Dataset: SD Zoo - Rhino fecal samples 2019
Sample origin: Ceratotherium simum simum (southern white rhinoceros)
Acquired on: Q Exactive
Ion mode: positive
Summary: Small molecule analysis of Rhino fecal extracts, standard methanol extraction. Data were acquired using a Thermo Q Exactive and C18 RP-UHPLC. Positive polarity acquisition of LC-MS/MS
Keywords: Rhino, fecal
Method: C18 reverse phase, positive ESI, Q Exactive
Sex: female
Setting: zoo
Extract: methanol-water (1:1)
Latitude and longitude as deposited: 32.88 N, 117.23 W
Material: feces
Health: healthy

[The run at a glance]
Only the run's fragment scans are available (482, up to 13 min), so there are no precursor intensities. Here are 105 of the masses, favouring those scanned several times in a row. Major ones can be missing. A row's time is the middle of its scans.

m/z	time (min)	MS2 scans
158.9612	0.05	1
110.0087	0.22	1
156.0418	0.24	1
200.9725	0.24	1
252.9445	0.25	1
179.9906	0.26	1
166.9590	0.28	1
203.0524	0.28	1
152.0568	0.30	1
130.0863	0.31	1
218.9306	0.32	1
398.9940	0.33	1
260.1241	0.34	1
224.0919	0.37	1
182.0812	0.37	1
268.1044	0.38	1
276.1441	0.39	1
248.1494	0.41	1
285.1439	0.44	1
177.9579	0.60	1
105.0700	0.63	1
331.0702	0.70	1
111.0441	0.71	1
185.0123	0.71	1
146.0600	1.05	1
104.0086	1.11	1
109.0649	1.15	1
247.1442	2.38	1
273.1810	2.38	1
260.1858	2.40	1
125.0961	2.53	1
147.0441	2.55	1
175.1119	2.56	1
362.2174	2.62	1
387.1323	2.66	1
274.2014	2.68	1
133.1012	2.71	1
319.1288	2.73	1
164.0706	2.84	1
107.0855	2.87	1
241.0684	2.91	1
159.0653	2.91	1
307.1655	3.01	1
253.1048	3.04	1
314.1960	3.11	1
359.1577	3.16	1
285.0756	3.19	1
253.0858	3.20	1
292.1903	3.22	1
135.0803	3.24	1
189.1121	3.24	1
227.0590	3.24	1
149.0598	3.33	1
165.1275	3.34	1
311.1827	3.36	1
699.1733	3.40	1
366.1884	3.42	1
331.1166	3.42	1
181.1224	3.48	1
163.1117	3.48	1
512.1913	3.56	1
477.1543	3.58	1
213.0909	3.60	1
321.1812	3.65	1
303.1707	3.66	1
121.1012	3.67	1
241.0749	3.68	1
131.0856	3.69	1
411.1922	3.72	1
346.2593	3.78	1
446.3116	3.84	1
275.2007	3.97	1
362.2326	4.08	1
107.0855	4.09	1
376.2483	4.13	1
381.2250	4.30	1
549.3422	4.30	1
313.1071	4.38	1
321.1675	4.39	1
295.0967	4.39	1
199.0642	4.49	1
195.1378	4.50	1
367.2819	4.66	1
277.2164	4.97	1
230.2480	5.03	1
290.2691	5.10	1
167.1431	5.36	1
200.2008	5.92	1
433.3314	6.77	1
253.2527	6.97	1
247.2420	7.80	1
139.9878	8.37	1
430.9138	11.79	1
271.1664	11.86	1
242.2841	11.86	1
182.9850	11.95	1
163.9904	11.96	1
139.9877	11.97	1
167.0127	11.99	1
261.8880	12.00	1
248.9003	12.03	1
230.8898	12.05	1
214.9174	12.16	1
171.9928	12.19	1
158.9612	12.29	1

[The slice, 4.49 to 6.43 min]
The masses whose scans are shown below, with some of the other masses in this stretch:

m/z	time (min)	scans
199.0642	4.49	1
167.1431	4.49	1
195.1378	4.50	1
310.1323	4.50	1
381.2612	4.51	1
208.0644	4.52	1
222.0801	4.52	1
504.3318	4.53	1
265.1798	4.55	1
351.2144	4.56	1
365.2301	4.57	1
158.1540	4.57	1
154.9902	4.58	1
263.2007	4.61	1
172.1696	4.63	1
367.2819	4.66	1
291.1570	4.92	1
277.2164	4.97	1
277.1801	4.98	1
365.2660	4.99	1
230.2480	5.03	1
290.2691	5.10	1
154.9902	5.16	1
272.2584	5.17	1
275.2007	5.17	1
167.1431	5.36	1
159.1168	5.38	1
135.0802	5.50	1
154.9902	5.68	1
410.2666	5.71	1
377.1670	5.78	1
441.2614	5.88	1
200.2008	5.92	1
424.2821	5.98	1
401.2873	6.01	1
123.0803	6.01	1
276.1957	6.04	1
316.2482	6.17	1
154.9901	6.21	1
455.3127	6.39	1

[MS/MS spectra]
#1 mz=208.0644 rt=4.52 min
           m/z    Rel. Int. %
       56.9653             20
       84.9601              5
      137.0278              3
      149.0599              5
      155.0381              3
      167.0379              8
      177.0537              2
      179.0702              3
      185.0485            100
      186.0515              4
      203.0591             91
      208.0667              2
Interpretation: Likely calcium adduct ion: CaC9H14NO2+. Confidence 0.76.

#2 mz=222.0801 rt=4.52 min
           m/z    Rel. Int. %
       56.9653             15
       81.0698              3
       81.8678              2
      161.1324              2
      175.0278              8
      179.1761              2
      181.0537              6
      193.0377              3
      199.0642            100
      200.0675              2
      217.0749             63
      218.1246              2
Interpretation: Likely calcium adduct ion: CaC10H16NO2+. Confidence 0.53.

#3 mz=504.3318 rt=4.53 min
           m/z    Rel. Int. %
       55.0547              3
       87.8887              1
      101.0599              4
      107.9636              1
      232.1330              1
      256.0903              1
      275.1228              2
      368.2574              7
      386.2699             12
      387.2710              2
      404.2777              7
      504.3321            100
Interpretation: Likely formula C29H45NO6 ([M+H]+, ion C29H46NO6+).

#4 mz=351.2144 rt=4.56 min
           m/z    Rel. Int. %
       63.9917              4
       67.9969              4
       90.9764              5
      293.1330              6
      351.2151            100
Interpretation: Ion formula probably C18H32NaO5+. This scan alone may not settle the call.

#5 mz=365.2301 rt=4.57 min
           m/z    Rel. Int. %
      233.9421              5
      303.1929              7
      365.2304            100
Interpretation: Ion formula probably C19H34NaO5+. This scan alone may not settle the call. Confidence 0.70.
Assigned peaks: 303.1929 C17H28NaO3+ (C2H6O2 lost); 365.2304 C19H34NaO5+ precursor

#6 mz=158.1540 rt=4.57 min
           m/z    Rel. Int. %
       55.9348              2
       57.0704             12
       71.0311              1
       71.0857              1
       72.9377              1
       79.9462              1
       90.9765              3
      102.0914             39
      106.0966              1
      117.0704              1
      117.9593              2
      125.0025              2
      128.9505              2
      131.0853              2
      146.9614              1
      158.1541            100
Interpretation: Likely formula C9H19NO ([M+H]+, ion C9H20NO+). This scan alone may not settle the call. Confidence 0.92.
Candidates for C9H19NO [M+H]+, with the chance of each: 3-methyl-N-(2-methylpropyl)butanamide, CC(C)CNC(=O)CC(C)C: 0.04; N,N-dibutylformamide, CCCCN(C=O)CCCC: 0.04; N-(2-methylpropyl)pentanamide, CCCCC(=O)NCC(C)C: 0.04; not listed: 0.88
Assigned peaks: 57.0704 C4H9+; 102.0914 C5H12NO+ (C4H8 lost); 158.1541 C9H20NO+ precursor

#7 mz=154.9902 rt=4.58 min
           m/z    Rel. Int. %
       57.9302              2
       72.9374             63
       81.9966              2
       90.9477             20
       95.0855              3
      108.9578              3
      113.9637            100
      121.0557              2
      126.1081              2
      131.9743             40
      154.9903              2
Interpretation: Reads as inorganic or metal-containing ion. Confidence 0.80.

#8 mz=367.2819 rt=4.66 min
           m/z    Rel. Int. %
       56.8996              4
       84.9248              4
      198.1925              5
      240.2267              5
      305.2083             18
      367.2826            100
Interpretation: Ion formula probably C20H40NaO4+.

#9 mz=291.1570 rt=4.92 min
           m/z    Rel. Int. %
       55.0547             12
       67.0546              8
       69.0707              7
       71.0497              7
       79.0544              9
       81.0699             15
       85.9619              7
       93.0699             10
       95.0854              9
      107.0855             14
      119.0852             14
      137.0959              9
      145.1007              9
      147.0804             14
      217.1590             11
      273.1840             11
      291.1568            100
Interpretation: Ion formula probably C15H24NaO4+. Confidence 0.76.
Assigned peaks: 55.0547 C4H7+; 67.0546 C5H7+; 69.0707 C5H9+; 71.0497 C4H7O+; 79.0544 C6H7+; 81.0699 C6H9+; 93.0699 C7H9+; 95.0854 C7H11+; 107.0855 C8H11+; 119.0852 C9H11+; 137.0959 C9H13O+; 145.1007 C11H13+; 147.0804 C10H11O+; 217.1590 C15H21O+; 291.1568 C15H24NaO4+ precursor

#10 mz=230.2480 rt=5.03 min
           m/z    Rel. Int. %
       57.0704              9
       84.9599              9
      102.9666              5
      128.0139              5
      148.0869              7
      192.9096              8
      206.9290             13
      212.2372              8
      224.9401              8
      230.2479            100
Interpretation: Ion formula probably C14H32NO+.

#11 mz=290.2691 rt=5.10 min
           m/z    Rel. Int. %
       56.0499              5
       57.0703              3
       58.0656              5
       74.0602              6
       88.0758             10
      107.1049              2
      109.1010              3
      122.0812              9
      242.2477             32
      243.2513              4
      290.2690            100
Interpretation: Likely formula C16H35NO3 ([M+H]+, ion C16H36NO3+). Confidence 0.89.
Candidates for C16H35NO3 [M+H]+, with the chance of each: N,N-bis(2-hydroxyethyl)dodecan-1-amine oxide, CCCCCCCCCCCC[N+]([O-])(CCO)CCO: 0.49; not listed: 0.51
Assigned peaks: 56.0499 C3H6N+; 57.0703 C4H9+; 58.0656 C3H8N+; 74.0602 C3H8NO+; 88.0758 C4H10NO+; 109.1010 C8H13+; 122.0812 C4H12NO3+; 242.2477 C15H32NO+ (CH4O2 lost); 290.2690 C16H36NO3+ precursor

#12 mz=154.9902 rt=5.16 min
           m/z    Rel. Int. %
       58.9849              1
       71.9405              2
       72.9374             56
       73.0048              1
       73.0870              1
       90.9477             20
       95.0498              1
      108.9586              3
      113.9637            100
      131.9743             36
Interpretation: Reads as inorganic or metal-containing ion. Confidence 0.80.

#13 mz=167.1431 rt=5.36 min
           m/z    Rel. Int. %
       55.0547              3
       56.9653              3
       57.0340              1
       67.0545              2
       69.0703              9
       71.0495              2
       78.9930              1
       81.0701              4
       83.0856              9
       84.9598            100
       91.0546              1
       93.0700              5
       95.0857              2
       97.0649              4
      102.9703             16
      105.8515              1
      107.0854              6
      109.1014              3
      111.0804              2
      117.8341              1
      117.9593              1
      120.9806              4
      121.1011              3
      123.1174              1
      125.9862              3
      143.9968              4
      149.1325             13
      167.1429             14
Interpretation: Ion formula C11H19O+; adduct and structure open. Some main peaks are unassigned, so the spectrum may be mixed.

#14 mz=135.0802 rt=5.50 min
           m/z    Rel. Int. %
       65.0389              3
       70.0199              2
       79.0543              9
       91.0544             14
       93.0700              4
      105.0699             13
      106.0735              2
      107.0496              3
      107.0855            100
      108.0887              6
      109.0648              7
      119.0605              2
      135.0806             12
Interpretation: Likely formula C9H10O ([M+H]+, ion C9H11O+). Confidence 0.88.
Candidates for C9H10O [M+H]+, with the chance of each: 3,4-Dimethylbenzaldehyde, Cc1ccc(C=O)cc1C: 0.15; 2,4-Dimethylbenzaldehyde, Cc1ccc(C=O)c(C)c1: 0.07; 3,5-Dimethylbenzaldehyde, Cc1cc(C)cc(C=O)c1: 0.04; not listed: 0.74
Assigned peaks: 79.0543 C6H7+ (C3H4O lost); 91.0544 C7H7+ (C2H4O lost); 93.0700 C7H9+ (C2H2O lost); 105.0699 C8H9+ (CH2O lost); 107.0855 C8H11+ (CO lost); 109.0648 C7H9O+ (C2H2 lost); 135.0806 C9H11O+ precursor

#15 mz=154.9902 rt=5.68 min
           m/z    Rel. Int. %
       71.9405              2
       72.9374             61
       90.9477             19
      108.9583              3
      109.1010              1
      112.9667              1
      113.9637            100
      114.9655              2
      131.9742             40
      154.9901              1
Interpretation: Reads as inorganic or metal-containing ion. Confidence 0.80.

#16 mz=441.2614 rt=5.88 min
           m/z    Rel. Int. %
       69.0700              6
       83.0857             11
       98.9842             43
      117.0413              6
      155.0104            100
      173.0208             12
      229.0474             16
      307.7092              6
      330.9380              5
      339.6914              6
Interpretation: A weak lead: LPG O-14:1, C20H41O8P, [M+H]+. Confidence 0.62.
Assigned peaks: 69.0700 C5H9+; 83.0857 C6H11+; 98.9842 H4O4P+; 155.0104 C3H8O5P+; 173.0208 C3H10O6P+; 229.0474 C6H14O7P+

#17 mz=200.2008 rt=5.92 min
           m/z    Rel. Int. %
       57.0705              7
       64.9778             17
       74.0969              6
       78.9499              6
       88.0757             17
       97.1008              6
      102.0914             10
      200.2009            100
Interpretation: [M+H]+ of C12H25NO; probably Dodecanamide, CCCCCCCCCCCC(N)=O or a near isomer. Confidence 0.77.
Assigned peaks: 57.0705 C4H9+; 74.0969 C4H12N+; 88.0757 C4H10NO+; 97.1008 C7H13+; 102.0914 C5H12NO+ (C7H14 lost); 200.2009 C12H26NO+ precursor

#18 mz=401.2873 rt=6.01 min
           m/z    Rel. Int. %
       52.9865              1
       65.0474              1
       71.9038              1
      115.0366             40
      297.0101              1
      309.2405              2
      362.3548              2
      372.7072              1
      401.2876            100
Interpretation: Likely formula C20H42O6 ([M+Na]+, ion C20H42NaO6+). This scan alone may not settle the call. Confidence 0.80.
Assigned peaks: 115.0366 C3H8NaO3+; 309.2405 C17H34NaO3+ (C3H8O3 lost); 401.2876 C20H42NaO6+ precursor

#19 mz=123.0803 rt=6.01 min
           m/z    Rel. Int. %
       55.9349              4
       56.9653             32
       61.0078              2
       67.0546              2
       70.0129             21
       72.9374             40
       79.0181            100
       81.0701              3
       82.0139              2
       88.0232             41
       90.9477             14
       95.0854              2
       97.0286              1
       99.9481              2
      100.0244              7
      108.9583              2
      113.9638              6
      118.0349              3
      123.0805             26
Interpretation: Likely formula C8H10O ([M+H]+, ion C8H11O+). Some main peaks are unassigned, so the spectrum may be mixed.

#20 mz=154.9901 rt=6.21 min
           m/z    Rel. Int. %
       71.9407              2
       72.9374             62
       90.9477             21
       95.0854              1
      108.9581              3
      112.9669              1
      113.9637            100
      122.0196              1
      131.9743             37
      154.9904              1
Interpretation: Reads as inorganic or metal-containing ion. Confidence 0.80.

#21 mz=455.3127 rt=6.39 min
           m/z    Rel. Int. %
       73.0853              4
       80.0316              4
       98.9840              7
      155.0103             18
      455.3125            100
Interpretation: Likely formula C27H44O4 ([M+Na]+, ion C27H44NaO4+). Another ion of the same compound would help confirm this. Confidence 0.81.

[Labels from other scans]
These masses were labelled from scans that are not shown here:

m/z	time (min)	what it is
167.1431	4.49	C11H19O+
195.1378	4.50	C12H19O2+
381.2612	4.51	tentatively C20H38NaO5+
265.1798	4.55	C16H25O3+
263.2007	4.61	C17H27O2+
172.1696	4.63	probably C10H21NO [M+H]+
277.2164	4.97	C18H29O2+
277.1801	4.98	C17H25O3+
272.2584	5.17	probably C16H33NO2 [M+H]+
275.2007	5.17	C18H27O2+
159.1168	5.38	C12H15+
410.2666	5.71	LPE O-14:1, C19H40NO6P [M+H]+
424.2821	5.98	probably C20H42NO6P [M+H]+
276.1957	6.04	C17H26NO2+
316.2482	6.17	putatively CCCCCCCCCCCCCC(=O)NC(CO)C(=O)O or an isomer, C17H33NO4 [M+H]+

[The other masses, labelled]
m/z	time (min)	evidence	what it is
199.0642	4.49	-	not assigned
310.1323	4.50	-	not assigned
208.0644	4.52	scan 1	probably a calcium adduct ion
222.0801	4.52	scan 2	probably a calcium adduct ion
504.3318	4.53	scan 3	probably C29H45NO6 [M+H]+
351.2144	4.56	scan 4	tentatively C18H32NaO5+
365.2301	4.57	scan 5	tentatively C19H34NaO5+
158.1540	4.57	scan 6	probably C9H19NO [M+H]+
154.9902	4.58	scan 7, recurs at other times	probably an inorganic or metal-containing ion (perhaps background, or a peak's tail)
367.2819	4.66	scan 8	tentatively C20H40NaO4+
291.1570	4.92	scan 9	tentatively C15H24NaO4+
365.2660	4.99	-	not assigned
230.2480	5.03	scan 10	tentatively C14H32NO+
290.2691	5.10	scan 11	probably C16H35NO3 [M+H]+
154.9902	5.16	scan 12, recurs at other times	probably an inorganic or metal-containing ion (perhaps background, or a peak's tail)
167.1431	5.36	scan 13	probably C11H19O+ (the spectrum may be mixed)
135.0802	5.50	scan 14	probably C9H10O [M+H]+
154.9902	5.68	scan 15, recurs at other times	probably an inorganic or metal-containing ion (perhaps background, or a peak's tail)
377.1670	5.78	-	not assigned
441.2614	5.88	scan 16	tentatively LPG O-14:1, C20H41O8P [M+H]+
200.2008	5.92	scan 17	likely Dodecanamide or an isomer, C12H25NO [M+H]+, usually a lab contaminant
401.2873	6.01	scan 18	probably C20H42O6 [M+Na]+
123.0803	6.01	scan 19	probably C8H10O [M+H]+ (the spectrum may be mixed)
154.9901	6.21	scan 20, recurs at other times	probably an inorganic or metal-containing ion (perhaps background, or a peak's tail)
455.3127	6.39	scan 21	probably C27H44O4 [M+Na]+